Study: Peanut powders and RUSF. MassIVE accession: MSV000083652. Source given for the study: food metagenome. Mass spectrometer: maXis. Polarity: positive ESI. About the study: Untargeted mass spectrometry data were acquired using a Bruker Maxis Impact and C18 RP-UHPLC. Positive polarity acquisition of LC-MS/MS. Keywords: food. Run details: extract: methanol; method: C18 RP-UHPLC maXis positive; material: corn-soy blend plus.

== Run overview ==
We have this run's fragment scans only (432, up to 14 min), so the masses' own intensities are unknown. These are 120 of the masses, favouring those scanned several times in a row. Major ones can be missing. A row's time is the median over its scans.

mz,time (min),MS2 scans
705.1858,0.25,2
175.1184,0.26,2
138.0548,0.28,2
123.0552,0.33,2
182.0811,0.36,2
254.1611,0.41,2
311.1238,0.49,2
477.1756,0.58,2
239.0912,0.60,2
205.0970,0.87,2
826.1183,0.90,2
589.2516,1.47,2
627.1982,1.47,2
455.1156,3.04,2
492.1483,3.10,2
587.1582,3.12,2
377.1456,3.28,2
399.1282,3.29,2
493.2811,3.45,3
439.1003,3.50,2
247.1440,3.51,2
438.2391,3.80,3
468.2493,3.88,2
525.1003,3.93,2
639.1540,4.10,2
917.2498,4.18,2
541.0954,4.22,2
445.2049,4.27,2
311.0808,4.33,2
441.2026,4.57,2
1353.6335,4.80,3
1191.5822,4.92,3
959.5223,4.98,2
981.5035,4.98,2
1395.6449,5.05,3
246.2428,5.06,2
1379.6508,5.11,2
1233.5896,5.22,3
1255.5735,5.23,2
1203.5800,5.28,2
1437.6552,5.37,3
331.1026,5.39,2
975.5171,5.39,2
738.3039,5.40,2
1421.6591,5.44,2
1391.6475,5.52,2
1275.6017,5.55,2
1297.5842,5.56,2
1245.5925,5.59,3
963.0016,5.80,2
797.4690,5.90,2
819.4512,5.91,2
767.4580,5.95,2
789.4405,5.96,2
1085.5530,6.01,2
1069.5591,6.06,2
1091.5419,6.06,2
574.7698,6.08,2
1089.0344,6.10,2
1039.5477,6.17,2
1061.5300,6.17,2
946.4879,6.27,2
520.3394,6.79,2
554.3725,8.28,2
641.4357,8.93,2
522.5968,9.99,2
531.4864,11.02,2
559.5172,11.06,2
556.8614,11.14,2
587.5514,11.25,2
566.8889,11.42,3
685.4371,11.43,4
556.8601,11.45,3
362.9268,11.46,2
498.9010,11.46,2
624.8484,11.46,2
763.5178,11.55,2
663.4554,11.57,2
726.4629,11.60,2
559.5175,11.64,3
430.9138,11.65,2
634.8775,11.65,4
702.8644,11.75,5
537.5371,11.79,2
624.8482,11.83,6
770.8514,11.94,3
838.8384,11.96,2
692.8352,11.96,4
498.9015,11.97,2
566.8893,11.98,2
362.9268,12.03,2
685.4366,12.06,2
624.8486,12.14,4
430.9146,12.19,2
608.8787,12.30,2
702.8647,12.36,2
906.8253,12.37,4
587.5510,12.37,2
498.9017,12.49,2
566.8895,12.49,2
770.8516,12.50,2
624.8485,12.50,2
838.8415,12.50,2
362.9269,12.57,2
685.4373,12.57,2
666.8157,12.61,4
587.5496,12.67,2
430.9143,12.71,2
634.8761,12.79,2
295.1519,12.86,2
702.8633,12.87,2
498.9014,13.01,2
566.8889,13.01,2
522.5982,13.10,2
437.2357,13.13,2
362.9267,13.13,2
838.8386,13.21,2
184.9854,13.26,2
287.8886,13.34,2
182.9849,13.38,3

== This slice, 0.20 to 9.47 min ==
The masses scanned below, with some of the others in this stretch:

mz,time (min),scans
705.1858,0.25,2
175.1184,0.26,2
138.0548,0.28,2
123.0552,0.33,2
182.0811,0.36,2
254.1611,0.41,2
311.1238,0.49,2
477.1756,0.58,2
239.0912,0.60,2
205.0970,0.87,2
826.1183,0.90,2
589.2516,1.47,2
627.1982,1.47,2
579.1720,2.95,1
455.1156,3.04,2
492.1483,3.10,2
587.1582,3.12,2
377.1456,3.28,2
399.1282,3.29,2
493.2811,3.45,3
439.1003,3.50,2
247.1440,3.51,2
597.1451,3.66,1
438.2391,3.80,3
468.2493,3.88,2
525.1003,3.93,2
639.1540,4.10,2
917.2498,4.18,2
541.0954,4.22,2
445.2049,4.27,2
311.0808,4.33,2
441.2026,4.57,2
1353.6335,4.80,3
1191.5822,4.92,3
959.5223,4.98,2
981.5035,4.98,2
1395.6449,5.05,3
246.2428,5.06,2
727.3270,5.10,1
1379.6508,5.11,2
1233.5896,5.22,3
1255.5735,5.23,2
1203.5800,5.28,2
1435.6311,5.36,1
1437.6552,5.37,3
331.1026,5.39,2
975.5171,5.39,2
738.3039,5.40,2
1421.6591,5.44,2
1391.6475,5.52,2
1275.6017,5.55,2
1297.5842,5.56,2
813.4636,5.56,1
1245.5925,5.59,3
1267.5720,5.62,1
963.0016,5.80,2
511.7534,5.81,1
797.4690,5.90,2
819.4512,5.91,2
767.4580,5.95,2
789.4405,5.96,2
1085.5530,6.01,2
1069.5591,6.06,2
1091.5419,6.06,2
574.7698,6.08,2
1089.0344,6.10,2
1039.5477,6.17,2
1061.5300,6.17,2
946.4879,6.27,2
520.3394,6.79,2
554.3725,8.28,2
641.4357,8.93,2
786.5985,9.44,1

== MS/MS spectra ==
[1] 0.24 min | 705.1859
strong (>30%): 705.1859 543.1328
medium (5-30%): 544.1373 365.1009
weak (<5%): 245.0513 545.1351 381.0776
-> Best ion formula, uncertain: C27H38NaO20+. (p = 0.59).
Assigned peaks:
  705.1859 = C27H38NaO20+ precursor
  543.1328 = C21H28NaO15+
  381.0776 = C15H18NaO10+

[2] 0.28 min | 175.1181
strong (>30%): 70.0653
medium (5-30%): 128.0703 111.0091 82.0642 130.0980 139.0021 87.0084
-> Ion C6H15N4O2+, likely [M+H]+ of C6H14N4O2; structure open. (p = 0.86).
Candidates for C6H14N4O2 [M+H]+, with the chance of each:
  Arginine, NC(N)=NCCCC(N)C(=O)O, p=0.28
  something else, p=0.72
Assigned peaks:
  130.0980 = C5H12N3O+ loss of CH3NO
  82.0642 = C5H8N+ loss of CH7N3O2
  70.0653 = C4H8N+

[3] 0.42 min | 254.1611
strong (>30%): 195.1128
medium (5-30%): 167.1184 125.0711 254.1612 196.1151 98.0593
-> Tentatively Verpacamide A, NC(N)=NCCCC1NC(=O)C2CCCN2C1=O or a related isomer (C11H19N5O2, [M+H]+). (p = 0.68). Likely class: Carboxylic acids and derivatives.
Assigned peaks:
  254.1612 = C11H20N5O2+ precursor
  195.1128 = C10H15N2O2+ loss of CH5N3
  167.1184 = C9H15N2O+ loss of C2H5N3O
  125.0711 = C6H9N2O+
  98.0593 = C5H8NO+

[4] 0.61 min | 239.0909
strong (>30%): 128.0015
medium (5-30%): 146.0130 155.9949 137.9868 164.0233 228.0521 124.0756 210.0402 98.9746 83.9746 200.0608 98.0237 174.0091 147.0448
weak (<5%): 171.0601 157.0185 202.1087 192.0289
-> Unassigned.

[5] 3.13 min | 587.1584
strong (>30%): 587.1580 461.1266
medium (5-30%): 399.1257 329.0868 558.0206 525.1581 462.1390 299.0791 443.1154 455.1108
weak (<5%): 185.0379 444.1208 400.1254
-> Tentatively Cc1occc(=O)c1OC1OC(COC(=O)CC(C)(O)CC(=O)O)C(O)C(O)C1OC1OCC(O)(CO)C1O or a related isomer (C23H32O16, [M+Na]+). (p = 0.67). Likely class: Saccharolipids.
Assigned peaks:
  587.1580 = C23H32NaO16+ precursor
  525.1581 = C22H30NaO13+ loss of CH2O3
  461.1266 = C17H26NaO13+
  443.1154 = C17H24NaO12+
  399.1257 = C16H24NaO10+
  329.0868 = C14H17O9+

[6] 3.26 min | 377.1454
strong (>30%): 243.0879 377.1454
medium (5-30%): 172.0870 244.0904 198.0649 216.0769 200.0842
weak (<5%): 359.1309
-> Neutral formula C17H20N4O6 ([M+H]+); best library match Riboflavin, SMILES Cc1cc2nc3c(=O)[nH]c(=O)nc-3n(CC(O)C(O)C(O)CO)c2cc1C. Belongs to Pteridines and derivatives.
Assigned peaks:
  377.1454 = C17H21N4O6+ precursor
  243.0879 = C12H11N4O2+ (*n1c2nc(=O)[nH]c(=O)c-2nc2cc(C)c(C)cc21)
  172.0870 = C10H10N3+

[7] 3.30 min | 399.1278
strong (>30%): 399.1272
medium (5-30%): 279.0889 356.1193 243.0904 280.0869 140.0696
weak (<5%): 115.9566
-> Comes out with scan 6, and the two masses fit one molecule, C17H20N4O6, as [M+H]+ there and [M+Na]+ here. That would make the ion C17H20N4NaO6+.

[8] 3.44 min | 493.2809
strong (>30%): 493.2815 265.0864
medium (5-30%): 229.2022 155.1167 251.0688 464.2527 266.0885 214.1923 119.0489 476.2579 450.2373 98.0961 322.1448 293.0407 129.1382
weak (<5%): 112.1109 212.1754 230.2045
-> Tentatively O=C1C2c3cc(ccc3OC2c2ccc(O)cc2)C2CC(O)=NCCCN1CCCCNCCCN2 or a related isomer (C28H36N4O4, [M+H]+). (p = 0.51).
Candidates for C28H36N4O4 [M+H]+, with the chance of each:
  O=C1C2c3cc(ccc3OC2c2ccc(O)cc2)C2CC(O)=NCCCN1CCCCNCCCN2, p=0.35
  O=C1CC2NCCCNCCCCN(CCCN1)C(=O)C=Cc1ccc(O)c(c1)Oc1ccc2cc1, p=0.12
  O=C1CC2NCCCNCCCCN(CCCN1)C(=O)C1c3c(cccc32)OC1c1ccc(O)cc1, p=0.11
  O=C1CC2NCCCCNCCCN(CCCN1)C(=O)C1c3cc2ccc3OC1c1ccc(O)cc1, p=0.06
  something else, p=0.36
Assigned peaks:
  493.2815 = C28H37N4O4+ precursor
  464.2527 = C27H34N3O4+ loss of CH3N
  450.2373 = C26H32N3O4+ loss of C2H5N
  322.1448 = C20H20NO3+
  265.0864 = C17H13O3+
  251.0688 = C14H9N3O2+•
  229.2022 = C11H25N4O+
  212.1754 = C11H22N3O+
  129.1382 = C7H17N2+
  119.0489 = C8H7O+
  98.0961 = C6H12N+

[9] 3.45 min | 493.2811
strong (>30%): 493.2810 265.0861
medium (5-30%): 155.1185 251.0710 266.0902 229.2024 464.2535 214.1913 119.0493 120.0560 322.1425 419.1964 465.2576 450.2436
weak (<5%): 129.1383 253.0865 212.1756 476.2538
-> Tentatively O=C1C2c3cc(ccc3OC2c2ccc(O)cc2)C2CC(O)=NCCCN1CCCCNCCCN2 or a related isomer (C28H36N4O4, [M+H]+). (p = 0.51).
Candidates for C28H36N4O4 [M+H]+, with the chance of each:
  O=C1C2c3cc(ccc3OC2c2ccc(O)cc2)C2CC(O)=NCCCN1CCCCNCCCN2, p=0.35
  O=C1CC2NCCCNCCCCN(CCCN1)C(=O)C=Cc1ccc(O)c(c1)Oc1ccc2cc1, p=0.12
  O=C1CC2NCCCNCCCCN(CCCN1)C(=O)C1c3c(cccc32)OC1c1ccc(O)cc1, p=0.11
  O=C1CC2NCCCCNCCCN(CCCN1)C(=O)C1c3cc2ccc3OC1c1ccc(O)cc1, p=0.06
  something else, p=0.36
Assigned peaks:
  493.2810 = C28H37N4O4+ precursor
  476.2538 = C28H34N3O4+ loss of NH3
  464.2535 = C27H34N3O4+ loss of CH3N
  419.1964 = C25H27N2O4+ loss of C3H10N2
  265.0861 = C17H13O3+
  253.0865 = C16H13O3+
  251.0710 = C16H11O3+
  229.2024 = C11H25N4O+
  214.1913 = C11H24N3O+
  212.1756 = C11H22N3O+
  155.1185 = C8H15N2O+
  129.1383 = C7H17N2+
  120.0560 = C6H6N3+
  119.0493 = C8H7O+

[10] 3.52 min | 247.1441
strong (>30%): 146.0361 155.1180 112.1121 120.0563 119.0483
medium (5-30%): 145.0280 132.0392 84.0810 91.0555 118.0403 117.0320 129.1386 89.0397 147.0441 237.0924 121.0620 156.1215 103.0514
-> Ranked ion formulas (unconfirmed): C14H19N2O2+ 0.67. Under C14H19N2O2+: peaks explained: 155.1180 C8H15N2O+, 147.0441 C9H7O2+, 145.0280 C9H5O2+, 119.0483 C8H7O+, 112.1121 C7H14N+, 84.0810 C5H10N+.

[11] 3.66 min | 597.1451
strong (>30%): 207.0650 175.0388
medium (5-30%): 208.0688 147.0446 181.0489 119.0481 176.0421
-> Best ion formula, uncertain: C26H29O16+. (p = 0.79). Likely class: Organooxygen compounds.
Assigned peaks:
  207.0650 = C11H11O4+
  181.0489 = C9H9O4+
  175.0388 = C10H7O3+
  147.0446 = C9H7O2+
  119.0481 = C8H7O+

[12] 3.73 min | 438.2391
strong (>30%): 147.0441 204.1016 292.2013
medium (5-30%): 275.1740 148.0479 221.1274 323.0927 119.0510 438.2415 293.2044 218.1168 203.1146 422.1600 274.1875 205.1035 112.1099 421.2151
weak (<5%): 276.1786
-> Likely Dicoumaroyl Spermidine, O=C(C=Cc1ccc(O)cc1)NCCCCNCCCNC(=O)C=Cc1ccc(O)cc1 (C25H31N3O4, [M+H]+). (p = 0.78).
Candidates for C25H31N3O4 [M+H]+, with the chance of each:
  Dicoumaroyl Spermidine, O=C(C=Cc1ccc(O)cc1)NCCCCNCCCNC(=O)C=Cc1ccc(O)cc1, p=0.78
  O=C1CC(c2ccc(O)cc2)NCCCN(C(=O)C=Cc2ccc(O)cc2)CCCCN1, p=0.07
  something else, p=0.15
Assigned peaks:
  438.2415 = C25H32N3O4+ precursor
  292.2013 = C16H26N3O2+
  221.1274 = C12H17N2O2+ (*NCCCNC(=O)C=Cc1ccc(O)cc1)
  218.1168 = C13H16NO2+ (*CCCCNC(=O)C=Cc1ccc(O)cc1)
  204.1016 = C12H14NO2+ (*CCCNC(=O)C=Cc1ccc(O)cc1)
  147.0441 = C9H7O2+ coumaroyl acylium

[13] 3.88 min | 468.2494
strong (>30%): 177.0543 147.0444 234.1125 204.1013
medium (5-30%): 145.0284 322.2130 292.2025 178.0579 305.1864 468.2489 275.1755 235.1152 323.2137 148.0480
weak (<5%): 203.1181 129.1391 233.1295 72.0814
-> Tentatively COc1cc(C=CC(=O)NCCCCN(CCCN)C(=O)C=Cc2ccc(O)cc2)ccc1O or a related isomer (C26H33N3O5, [M+H]+). (p = 0.53). Likely class: Cinnamic acids and derivatives.
Candidates for C26H33N3O5 [M+H]+, with the chance of each:
  COc1cc(C=CC(=O)NCCCCN(CCCN)C(=O)C=Cc2ccc(O)cc2)ccc1O, p=0.12
  COc1cc(C=CC(=O)NCCCCNCCCNC(=O)C=Cc2ccc(O)cc2)ccc1O, p=0.11
  COc1cc(C=CC(=O)N(CCCCN)CCCNC(=O)C=Cc2ccc(O)cc2)ccc1O, p=0.10
  COc1cc(C=CC(=O)NCCCNCCCCNC(=O)C=Cc2ccc(O)cc2)ccc1O, p=0.05
  something else, p=0.62
Assigned peaks:
  468.2489 = C26H34N3O5+ precursor
  322.2130 = C17H28N3O3+
  305.1864 = C17H25N2O3+
  292.2025 = C16H26N3O2+
  275.1755 = C16H23N2O2+
  234.1125 = C13H16NO3+
  204.1013 = C12H14NO2+
  203.1181 = C12H15N2O+
  177.0543 = C10H9O3+
  147.0444 = C9H7O2+
  145.0284 = C9H5O2+
  129.1391 = C7H17N2+
  72.0814 = C4H10N+

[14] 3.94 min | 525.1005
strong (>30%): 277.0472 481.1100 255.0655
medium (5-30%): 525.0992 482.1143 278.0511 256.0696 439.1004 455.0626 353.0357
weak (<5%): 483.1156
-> Likely Malonyldaidzin, O=C(O)CC(=O)OCC1OC(Oc2ccc3c(=O)c(-c4ccc(O)cc4)coc3c2)C(O)C(O)C1O or a close isomer (C24H22O12, [M+Na]+). (p = 0.83).
Candidates for C24H22O12 [M+Na]+, with the chance of each:
  Malonyldaidzin, O=C(O)CC(=O)OCC1OC(Oc2ccc3c(=O)c(-c4ccc(O)cc4)coc3c2)C(O)C(O)C1O, p=0.43
  O=C(O)CC(=O)OCC1OC(Oc2cc(O)c3c(=O)c(-c4ccccc4)coc3c2)C(O)C(O)C1O, p=0.07
  something else, p=0.50
Assigned peaks:
  525.0992 = C24H22NaO12+ precursor
  481.1100 = C23H22NaO10+ loss of CO2
  455.0626 = C22H15O11+
  439.1004 = C21H20NaO9+ loss of C3H2O3
  277.0472 = C15H10NaO4+
  255.0655 = C15H11O4+

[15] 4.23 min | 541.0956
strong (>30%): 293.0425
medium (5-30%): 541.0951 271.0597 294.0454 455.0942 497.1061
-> Likely Malonylgenistin, O=C(O)CC(=O)OCC1OC(Oc2cc(O)c3c(=O)c(-c4ccc(O)cc4)coc3c2)C(O)C(O)C1O or a close isomer (C24H22O13, [M+Na]+). (p = 0.75).
Candidates for C24H22O13 [M+Na]+, with the chance of each:
  Malonylgenistin, O=C(O)CC(=O)OCC1OC(Oc2cc(O)c3c(=O)c(-c4ccc(O)cc4)coc3c2)C(O)C(O)C1O, p=0.23
  O=C(O)CC(=O)OCC1OC(Oc2cc(O)c3c(=O)cc(-c4ccc(O)cc4)oc3c2)C(O)C(O)C1O, p=0.16
  something else, p=0.61
Assigned peaks:
  541.0951 = C24H22NaO13+ precursor
  497.1061 = C23H22NaO11+ loss of CO2
  455.0942 = C21H20NaO10+ loss of C3H2O3
  293.0425 = C15H10NaO5+
  271.0597 = C15H11O5+

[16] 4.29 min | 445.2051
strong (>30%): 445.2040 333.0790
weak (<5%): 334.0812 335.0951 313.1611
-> Tentatively 1-Octen-3-yl primeveroside, C=CC(CCCCC)OC1OC(COC2OCC(O)C(O)C2O)C(O)C(O)C1O or a related isomer (C19H34O10, [M+Na]+). (p = 0.63). Likely class: Fatty Acyls.
Candidates for C19H34O10 [M+Na]+, with the chance of each:
  1-Octen-3-yl primeveroside, C=CC(CCCCC)OC1OC(COC2OCC(O)C(O)C2O)C(O)C(O)C1O, p=0.34
  something else, p=0.66
Assigned peaks:
  445.2040 = C19H34NaO10+ precursor
  335.0951 = C11H20NaO10+
  333.0790 = C11H18NaO10+
  313.1611 = C14H26NaO6+

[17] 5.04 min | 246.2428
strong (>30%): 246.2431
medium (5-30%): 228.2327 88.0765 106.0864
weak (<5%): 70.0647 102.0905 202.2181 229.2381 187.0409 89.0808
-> Ion formula C14H32NO2+; adduct and structure open. (p = 0.98). Likely class: Fatty Acyls. This scan alone may not settle the call.
Assigned peaks:
  246.2431 = C14H32NO2+ precursor
  228.2327 = C14H30NO+ loss of H2O

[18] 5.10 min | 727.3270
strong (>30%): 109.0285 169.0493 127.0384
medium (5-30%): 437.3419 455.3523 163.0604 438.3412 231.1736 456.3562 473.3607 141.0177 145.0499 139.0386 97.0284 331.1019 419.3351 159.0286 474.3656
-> Low-mass fragments fit 139.0386 C7H7O3+, 109.0285 C6H5O2+, 97.0284 C5H5O2+.

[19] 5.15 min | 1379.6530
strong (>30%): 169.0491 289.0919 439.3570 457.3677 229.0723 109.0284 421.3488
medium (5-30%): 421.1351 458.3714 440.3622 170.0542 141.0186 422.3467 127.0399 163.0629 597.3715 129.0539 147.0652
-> Best ion formula, uncertain: C65H103O31+. (p = 0.69).
Assigned peaks:
  457.3677 = C30H49O3+
  439.3570 = C30H47O2+
  421.1351 = C17H25O12+
  289.0919 = C12H17O8+
  169.0491 = C8H9O4+
  147.0652 = C6H11O4+
  141.0186 = C6H5O4+
  129.0539 = C6H9O3+
  109.0284 = C6H5O2+

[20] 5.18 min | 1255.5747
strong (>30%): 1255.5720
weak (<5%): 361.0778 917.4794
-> Ion C59H92NaO27+, likely [M+Na]+ of C59H92O27; structure open. (p = 0.87). Likely class: Organooxygen compounds. This ion alone may not settle the call.
Assigned peaks:
  1255.5720 = C59H92NaO27+ precursor
  917.4794 = C38H77O24+
  361.0778 = C14H17O11+

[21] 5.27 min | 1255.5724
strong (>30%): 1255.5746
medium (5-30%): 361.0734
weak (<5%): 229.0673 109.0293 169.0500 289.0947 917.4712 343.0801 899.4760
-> Best ion formula, uncertain: C59H92NaO27+. (p = 0.59). Likely class: Prenol lipids.
Candidates for C59H92O27 [M+Na]+, with the chance of each:
  Theasaponin, CC=C(C)C(=O)OC1C(OC(C)=O)C2(CO)C(O)CC3(C)C(=CCC4C5(C)CCC(OC6OC(C(=O)O)C(O)C(OC7OC(CO)C(O)C(O)C7O)C6OC6OCC(O)C(O)C6OC6OCC(O)C(O)C6O)C(C)(CO)C5CCC43C)C2CC1(C)C, p=0.15
  CC=C(C)C(=O)OC1C(OC(C)=O)C2(CO)C(O)CC3(C)C(=CCC4C5(C)CCC(OC6OC(C(=O)O)C(O)C(OC7OCC(O)C(O)C7OC7OCC(O)C(O)C7O)C6OC6OC(CO)C(O)C(O)C6O)C(C)(CO)C5CCC43C)C2CC1(C)C, p=0.06
  Chakasaponin III, CC=C(C)C(=O)OC1C(OC(C)=O)C2(CO)C(CC1(C)C)C1=CCC3C4(C)CCC(OC5OC(C(=O)O)C(O)C(OC6OCC(O)C(O)C6OC6OCC(O)C(O)C6O)C5OC5OC(CO)C(O)C(O)C5O)C(C)(C)C4CCC3(C)C1(C)C(O)C2O, p=0.04
  something else, p=0.75
Assigned peaks:
  1255.5746 = C59H92NaO27+ precursor
  361.0734 = C12H18NaO11+
  229.0673 = C8H14NaO6+
  169.0500 = C8H9O4+
  109.0293 = C6H5O2+

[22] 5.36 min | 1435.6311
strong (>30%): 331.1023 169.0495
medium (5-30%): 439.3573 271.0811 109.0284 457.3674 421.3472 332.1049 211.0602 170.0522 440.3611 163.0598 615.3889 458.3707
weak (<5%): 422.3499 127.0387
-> Low-mass fragments fit 169.0495 C8H9O4+, 109.0284 C6H5O2+.

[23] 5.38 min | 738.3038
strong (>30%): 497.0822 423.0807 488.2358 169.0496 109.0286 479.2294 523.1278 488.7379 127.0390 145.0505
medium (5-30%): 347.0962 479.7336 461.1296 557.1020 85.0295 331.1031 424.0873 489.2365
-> Low-mass fragments fit 169.0496 C8H9O4+, 145.0505 C7H5N4+, 127.0390 C6H7O3+, 109.0286 C6H5O2+.

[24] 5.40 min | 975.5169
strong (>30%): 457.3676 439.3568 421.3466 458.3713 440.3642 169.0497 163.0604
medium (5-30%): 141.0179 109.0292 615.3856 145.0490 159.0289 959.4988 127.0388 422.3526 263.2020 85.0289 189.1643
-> Ion C48H79O20+, likely [M+H]+ of C48H78O20; structure open. (p = 0.95).
Assigned peaks:
  457.3676 = C30H49O3+
  440.3642 = C30H48O2+•
  439.3568 = C30H47O2+
  421.3466 = C30H45O+
  189.1643 = C14H21+
  169.0497 = C8H9O4+
  163.0604 = C6H11O5+
  159.0289 = C6H7O5+
  145.0490 = C6H9O4+
  141.0179 = C6H5O4+
  127.0388 = C6H7O3+
  109.0292 = C6H5O2+
  85.0289 = C4H5O2+

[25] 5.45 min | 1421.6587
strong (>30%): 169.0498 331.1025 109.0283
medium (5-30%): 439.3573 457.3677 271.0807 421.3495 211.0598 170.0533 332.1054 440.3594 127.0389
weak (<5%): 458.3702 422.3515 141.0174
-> Low-mass fragments fit 127.0389 C6H7O3+, 109.0283 C6H5O2+.

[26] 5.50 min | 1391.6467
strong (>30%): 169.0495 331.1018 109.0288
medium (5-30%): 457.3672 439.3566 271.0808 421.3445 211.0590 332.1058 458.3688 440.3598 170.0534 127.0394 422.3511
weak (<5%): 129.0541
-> Low-mass fragments fit 127.0394 C6H7O3+, 109.0288 C6H5O2+.

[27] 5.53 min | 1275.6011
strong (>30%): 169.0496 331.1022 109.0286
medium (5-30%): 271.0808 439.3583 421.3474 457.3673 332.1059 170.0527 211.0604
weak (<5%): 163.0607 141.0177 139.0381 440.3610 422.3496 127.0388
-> Likely Soyasaponin Af, CC(=O)OCC1OC(OC2C(O)COC(OC3C(O)C(C)(C)CC4C5=CCC6C7(C)CCC(OC8OC(C(=O)O)C(O)C(O)C8OC8OC(CO)C(O)C(O)C8O)C(C)(CO)C7CCC6(C)C5(C)CCC43C)C2O)C(OC(C)=O)C(OC(C)=O)C1OC(C)=O or a close isomer (C61H94O28, [M+H]+). (p = 0.78). Likely class: Organooxygen compounds.
Assigned peaks:
  457.3673 = C30H49O3+
  439.3583 = C30H47O2+
  421.3474 = C30H45O+
  331.1022 = C14H19O9+
  271.0808 = C12H15O7+
  211.0604 = C10H11O5+
  169.0496 = C8H9O4+
  163.0607 = C6H11O5+
  141.0177 = C6H5O4+
  139.0381 = C7H7O3+
  127.0388 = C6H7O3+
  109.0286 = C6H5O2+

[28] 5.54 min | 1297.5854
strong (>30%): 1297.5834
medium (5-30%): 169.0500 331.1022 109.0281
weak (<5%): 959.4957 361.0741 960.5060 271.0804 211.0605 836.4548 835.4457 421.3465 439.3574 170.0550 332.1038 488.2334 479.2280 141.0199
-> Appears at about the same time as scan 27, and the two masses fit one molecule, C61H94O28, as [M+H]+ there and [M+Na]+ here. Tentatively Soyasaponin Af, CC(=O)OCC1OC(OC2C(O)COC(OC3C(O)C(C)(C)CC4C5=CCC6C7(C)CCC(OC8OC(C(=O)O)C(O)C(O)C8OC8OC(CO)C(O)C(O)C8O)C(C)(CO)C7CCC6(C)C5(C)CCC43C)C2O)C(OC(C)=O)C(OC(C)=O)C1OC(C)=O or a related isomer (C61H94O28, [M+Na]+). (p = 0.69).
Candidates for C61H94O28 [M+Na]+, with the chance of each:
  Soyasaponin Af, CC(=O)OCC1OC(OC2C(O)COC(OC3C(O)C(C)(C)CC4C5=CCC6C7(C)CCC(OC8OC(C(=O)O)C(O)C(O)C8OC8OC(CO)C(O)C(O)C8O)C(C)(CO)C7CCC6(C)C5(C)CCC43C)C2O)C(OC(C)=O)C(OC(C)=O)C1OC(C)=O, p=0.42
  something else, p=0.58
Assigned peaks:
  1297.5834 = C61H94NaO28+ precursor
  479.2280 = C25H35O9+
  439.3574 = C30H47O2+
  421.3465 = C30H45O+
  361.0741 = C12H18NaO11+
  331.1022 = C14H19O9+
  271.0804 = C12H15O7+
  211.0605 = C10H11O5+
  169.0500 = C8H9O4+
  109.0281 = C6H5O2+

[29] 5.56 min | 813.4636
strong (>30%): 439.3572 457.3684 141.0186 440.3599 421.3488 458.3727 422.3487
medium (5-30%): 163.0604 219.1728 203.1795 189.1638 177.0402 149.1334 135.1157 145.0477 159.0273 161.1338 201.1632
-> Low-mass fragments fit 141.0186 C6H5O4+.

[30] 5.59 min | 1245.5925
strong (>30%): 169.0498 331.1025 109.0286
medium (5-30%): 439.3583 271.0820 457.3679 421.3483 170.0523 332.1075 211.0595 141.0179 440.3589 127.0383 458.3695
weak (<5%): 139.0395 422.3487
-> Tentatively Soyasaponin Ah, CC(=O)OCC1OC(OC2C(O)COC(OC3C(O)C(C)(C)CC4C5=CCC6C7(C)CCC(OC8OC(C(=O)O)C(O)C(O)C8OC8OCC(O)C(O)C8O)C(C)(CO)C7CCC6(C)C5(C)CCC43C)C2O)C(OC(C)=O)C(OC(C)=O)C1OC(C)=O or a related isomer (C60H92O27, [M+H]+). (p = 0.69). Likely class: Prenol lipids.
Assigned peaks:
  457.3679 = C30H49O3+
  439.3583 = C30H47O2+
  331.1025 = C14H19O9+
  271.0820 = C12H15O7+
  211.0595 = C10H11O5+
  169.0498 = C8H9O4+
  141.0179 = C6H5O4+
  139.0395 = C7H7O3+
  127.0383 = C6H7O3+
  109.0286 = C6H5O2+

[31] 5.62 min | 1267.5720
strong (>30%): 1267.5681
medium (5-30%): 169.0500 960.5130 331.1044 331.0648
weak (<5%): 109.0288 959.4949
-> Comes out with scan 30, and the two masses fit one molecule, C60H92O27, as [M+H]+ there and [M+Na]+ here. That would make the ion C60H92NaO27+.
Candidates for C60H92O27 [M+Na]+, with the chance of each:
  Soyasaponin Ah, CC(=O)OCC1OC(OC2C(O)COC(OC3C(O)C(C)(C)CC4C5=CCC6C7(C)CCC(OC8OC(C(=O)O)C(O)C(O)C8OC8OCC(O)C(O)C8O)C(C)(CO)C7CCC6(C)C5(C)CCC43C)C2O)C(OC(C)=O)C(OC(C)=O)C1OC(C)=O, p=0.48
  something else, p=0.52
Assigned peaks:
  1267.5681 = C60H92NaO27+ precursor
  959.4949 = C49H76NaO17+
  331.0648 = C13H15O10+
  169.0500 = C8H9O4+
  109.0288 = C6H5O2+

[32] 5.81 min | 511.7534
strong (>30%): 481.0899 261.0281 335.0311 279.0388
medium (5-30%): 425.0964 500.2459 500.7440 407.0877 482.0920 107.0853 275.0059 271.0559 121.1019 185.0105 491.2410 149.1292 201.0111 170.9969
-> Low-mass fragments fit 107.0853 C8H11+.

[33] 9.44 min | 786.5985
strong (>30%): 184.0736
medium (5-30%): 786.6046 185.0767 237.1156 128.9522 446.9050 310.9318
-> Lipid: PC 36:2 (C44H84NO8P, [M+H]+).
Assigned peaks:
  786.6046 = C44H85NO8P+ precursor
  184.0736 = C5H15NO4P+

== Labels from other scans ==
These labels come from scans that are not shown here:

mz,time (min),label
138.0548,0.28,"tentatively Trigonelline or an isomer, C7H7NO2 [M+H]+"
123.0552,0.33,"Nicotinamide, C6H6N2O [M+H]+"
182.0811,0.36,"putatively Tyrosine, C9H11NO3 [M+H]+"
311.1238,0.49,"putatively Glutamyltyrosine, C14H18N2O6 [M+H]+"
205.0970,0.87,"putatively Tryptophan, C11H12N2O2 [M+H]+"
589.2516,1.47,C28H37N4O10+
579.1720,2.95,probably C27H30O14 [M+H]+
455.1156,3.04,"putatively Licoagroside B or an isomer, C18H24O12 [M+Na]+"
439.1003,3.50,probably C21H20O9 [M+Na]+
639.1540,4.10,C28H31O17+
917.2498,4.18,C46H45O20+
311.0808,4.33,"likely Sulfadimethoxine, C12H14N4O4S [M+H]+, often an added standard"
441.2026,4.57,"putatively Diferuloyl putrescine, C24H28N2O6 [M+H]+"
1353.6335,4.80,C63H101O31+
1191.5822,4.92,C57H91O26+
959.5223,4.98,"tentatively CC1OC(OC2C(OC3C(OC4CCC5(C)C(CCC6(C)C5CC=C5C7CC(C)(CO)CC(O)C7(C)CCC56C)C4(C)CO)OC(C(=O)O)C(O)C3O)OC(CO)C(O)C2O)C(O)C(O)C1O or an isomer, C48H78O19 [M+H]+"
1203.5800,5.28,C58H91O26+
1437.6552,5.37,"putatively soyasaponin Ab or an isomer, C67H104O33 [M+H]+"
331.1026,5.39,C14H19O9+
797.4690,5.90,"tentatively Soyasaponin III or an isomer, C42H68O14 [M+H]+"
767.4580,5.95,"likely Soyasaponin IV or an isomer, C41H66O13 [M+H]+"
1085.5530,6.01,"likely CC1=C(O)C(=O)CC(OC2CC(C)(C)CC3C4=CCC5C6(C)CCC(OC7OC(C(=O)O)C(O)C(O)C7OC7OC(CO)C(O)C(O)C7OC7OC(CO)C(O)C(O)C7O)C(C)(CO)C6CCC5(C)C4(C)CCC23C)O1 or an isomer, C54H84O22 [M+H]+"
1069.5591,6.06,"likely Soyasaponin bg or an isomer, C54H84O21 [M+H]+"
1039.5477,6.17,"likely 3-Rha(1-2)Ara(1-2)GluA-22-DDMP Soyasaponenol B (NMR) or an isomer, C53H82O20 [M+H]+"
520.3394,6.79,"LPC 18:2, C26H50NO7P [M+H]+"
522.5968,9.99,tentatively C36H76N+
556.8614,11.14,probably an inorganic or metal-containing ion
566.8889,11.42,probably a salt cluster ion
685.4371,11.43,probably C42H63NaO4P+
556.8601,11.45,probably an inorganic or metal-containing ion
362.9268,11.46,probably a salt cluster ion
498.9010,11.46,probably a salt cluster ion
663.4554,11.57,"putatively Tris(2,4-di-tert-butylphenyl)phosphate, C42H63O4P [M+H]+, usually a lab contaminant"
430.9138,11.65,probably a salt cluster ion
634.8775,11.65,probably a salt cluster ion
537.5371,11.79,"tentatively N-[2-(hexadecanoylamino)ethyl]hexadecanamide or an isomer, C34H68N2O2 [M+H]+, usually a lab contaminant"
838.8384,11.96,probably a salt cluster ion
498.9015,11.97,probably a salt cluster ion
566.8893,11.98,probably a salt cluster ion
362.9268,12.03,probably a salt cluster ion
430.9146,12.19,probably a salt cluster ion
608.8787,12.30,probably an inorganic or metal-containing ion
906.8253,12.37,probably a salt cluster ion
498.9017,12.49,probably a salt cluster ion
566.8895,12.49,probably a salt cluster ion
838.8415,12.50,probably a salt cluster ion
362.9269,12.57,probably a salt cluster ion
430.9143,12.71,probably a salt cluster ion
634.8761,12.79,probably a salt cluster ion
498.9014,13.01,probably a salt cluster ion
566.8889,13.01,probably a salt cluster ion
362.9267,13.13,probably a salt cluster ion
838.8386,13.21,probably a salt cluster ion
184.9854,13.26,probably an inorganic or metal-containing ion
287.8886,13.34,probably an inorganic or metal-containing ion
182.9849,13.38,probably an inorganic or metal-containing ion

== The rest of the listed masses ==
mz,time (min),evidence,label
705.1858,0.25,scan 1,tentatively C27H38NaO20+
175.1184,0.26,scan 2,probably C6H14N4O2 [M+H]+
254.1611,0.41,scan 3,"tentatively Verpacamide A or an isomer, C11H19N5O2 [M+H]+"
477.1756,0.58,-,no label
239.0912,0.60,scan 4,no label
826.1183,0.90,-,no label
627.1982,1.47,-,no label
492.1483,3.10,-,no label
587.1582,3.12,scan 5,"tentatively Cc1occc(=O)c1OC1OC(COC(=O)CC(C)(O)CC(=O)O)C(O)C(O)C1OC1OCC(O)(CO)C1O or an isomer, C23H32O16 [M+Na]+"
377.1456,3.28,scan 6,"putatively Riboflavin, C17H20N4O6 [M+H]+"
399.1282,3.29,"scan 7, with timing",probably [M+Na]+ of the molecule that gives 377.1456 (putatively Riboflavin)
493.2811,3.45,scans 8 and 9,"tentatively O=C1C2c3cc(ccc3OC2c2ccc(O)cc2)C2CC(O)=NCCCN1CCCCNCCCN2 or an isomer, C28H36N4O4 [M+H]+"
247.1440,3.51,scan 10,no label
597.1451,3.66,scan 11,tentatively C26H29O16+
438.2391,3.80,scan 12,"likely Dicoumaroyl Spermidine, C25H31N3O4 [M+H]+"
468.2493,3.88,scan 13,"tentatively COc1cc(C=CC(=O)NCCCCN(CCCN)C(=O)C=Cc2ccc(O)cc2)ccc1O or an isomer, C26H33N3O5 [M+H]+"
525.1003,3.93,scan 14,"likely Malonyldaidzin or an isomer, C24H22O12 [M+Na]+"
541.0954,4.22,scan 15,"likely Malonylgenistin or an isomer, C24H22O13 [M+Na]+"
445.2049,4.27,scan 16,"tentatively 1-Octen-3-yl primeveroside or an isomer, C19H34O10 [M+Na]+"
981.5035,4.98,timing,probably [M+Na]+ of the molecule that gives 959.5223 (C48H78O19)
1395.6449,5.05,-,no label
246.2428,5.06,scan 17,probably C14H32NO2+
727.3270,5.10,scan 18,no label
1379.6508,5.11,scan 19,tentatively C65H103O31+
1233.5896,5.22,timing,probably [M+H]+ of the molecule that gives 1255.5735 (C59H92O27)
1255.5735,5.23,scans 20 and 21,probably C59H92O27 [M+Na]+
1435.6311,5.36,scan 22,no label
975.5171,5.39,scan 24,probably C48H78O20 [M+H]+
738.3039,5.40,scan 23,no label
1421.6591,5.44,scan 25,no label
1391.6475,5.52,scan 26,no label
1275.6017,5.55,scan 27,"likely Soyasaponin Af or an isomer, C61H94O28 [M+H]+"
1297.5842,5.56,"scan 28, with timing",probably [M+Na]+ of the molecule that gives 1275.6017 (likely Soyasaponin Af or an isomer)
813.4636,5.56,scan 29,no label
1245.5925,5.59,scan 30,"tentatively Soyasaponin Ah or an isomer, C60H92O27 [M+H]+"
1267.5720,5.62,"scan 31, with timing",probably [M+Na]+ of the molecule that gives 1245.5925 (tentatively Soyasaponin Ah or an isomer)
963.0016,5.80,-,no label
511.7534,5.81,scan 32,no label
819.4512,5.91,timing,probably [M+Na]+ of the molecule that gives 797.4690 (tentatively Soyasaponin III or an isomer)
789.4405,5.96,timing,probably [M+Na]+ of the molecule that gives 767.4580 (likely Soyasaponin IV or an isomer)
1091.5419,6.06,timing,probably [M+Na]+ of the molecule that gives 1069.5591 (likely Soyasaponin bg or an isomer)
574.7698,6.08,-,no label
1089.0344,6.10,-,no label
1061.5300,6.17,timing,probably [M+Na]+ of the molecule that gives 1039.5477 (C53H82O20)
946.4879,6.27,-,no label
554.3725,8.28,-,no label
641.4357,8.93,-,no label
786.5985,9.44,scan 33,"PC 36:2, C44H84NO8P [M+H]+"
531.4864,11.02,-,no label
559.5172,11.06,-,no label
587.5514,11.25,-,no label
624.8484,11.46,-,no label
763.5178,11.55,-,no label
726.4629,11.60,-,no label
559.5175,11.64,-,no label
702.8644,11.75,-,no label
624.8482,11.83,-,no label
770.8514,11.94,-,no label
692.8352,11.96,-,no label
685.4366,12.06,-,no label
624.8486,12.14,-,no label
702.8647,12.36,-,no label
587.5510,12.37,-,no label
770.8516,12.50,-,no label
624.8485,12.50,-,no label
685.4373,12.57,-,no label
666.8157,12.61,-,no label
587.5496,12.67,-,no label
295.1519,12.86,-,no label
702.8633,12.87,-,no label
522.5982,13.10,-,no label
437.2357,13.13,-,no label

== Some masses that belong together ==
- At 3.28 min, 2 masses probably come from one molecule, putatively Riboflavin (C17H20N4O6): 377.1456 [M+H]+ and 399.1282 [M+Na]+.
- At 4.98 min, 2 masses probably come from one molecule, tentatively CC1OC(OC2C(OC3C(OC4CCC5(C)C(CCC6(C)C5CC=C5C7CC(C)(CO)CC(O)C7(C)CCC56C)C4(C)CO)OC(C(=O)O)C(O)C3O)OC(CO)C(O)C2O)C(O)C(O)C1O or an isomer (C48H78O19): 959.5223 [M+H]+ and 981.5035 [M+Na]+.
- At 5.23 min, 2 masses probably come from one molecule, C59H92O27: 1255.5735 [M+Na]+ and 1233.5896 [M+H]+.
- At 5.55 min, 2 masses probably come from one molecule, likely Soyasaponin Af or an isomer (C61H94O28): 1275.6017 [M+H]+ and 1297.5842 [M+Na]+.
- At 5.59 min, 2 masses probably come from one molecule, tentatively Soyasaponin Ah or an isomer (C60H92O27): 1245.5925 [M+H]+ and 1267.5720 [M+Na]+.
- At 5.90 min, 2 masses probably come from one molecule, tentatively Soyasaponin III or an isomer (C42H68O14): 797.4690 [M+H]+ and 819.4512 [M+Na]+.
- At 5.95 min, 2 masses probably come from one molecule, likely Soyasaponin IV or an isomer (C41H66O13): 767.4580 [M+H]+ and 789.4405 [M+Na]+.
- At 6.06 min, 2 masses probably come from one molecule, likely Soyasaponin bg or an isomer (C54H84O21): 1069.5591 [M+H]+ and 1091.5419 [M+Na]+.
- At 6.17 min, 2 masses probably come from one molecule, likely 3-Rha(1-2)Ara(1-2)GluA-22-DDMP Soyasaponenol B (NMR) or an isomer (C53H82O20): 1039.5477 [M+H]+ and 1061.5300 [M+Na]+.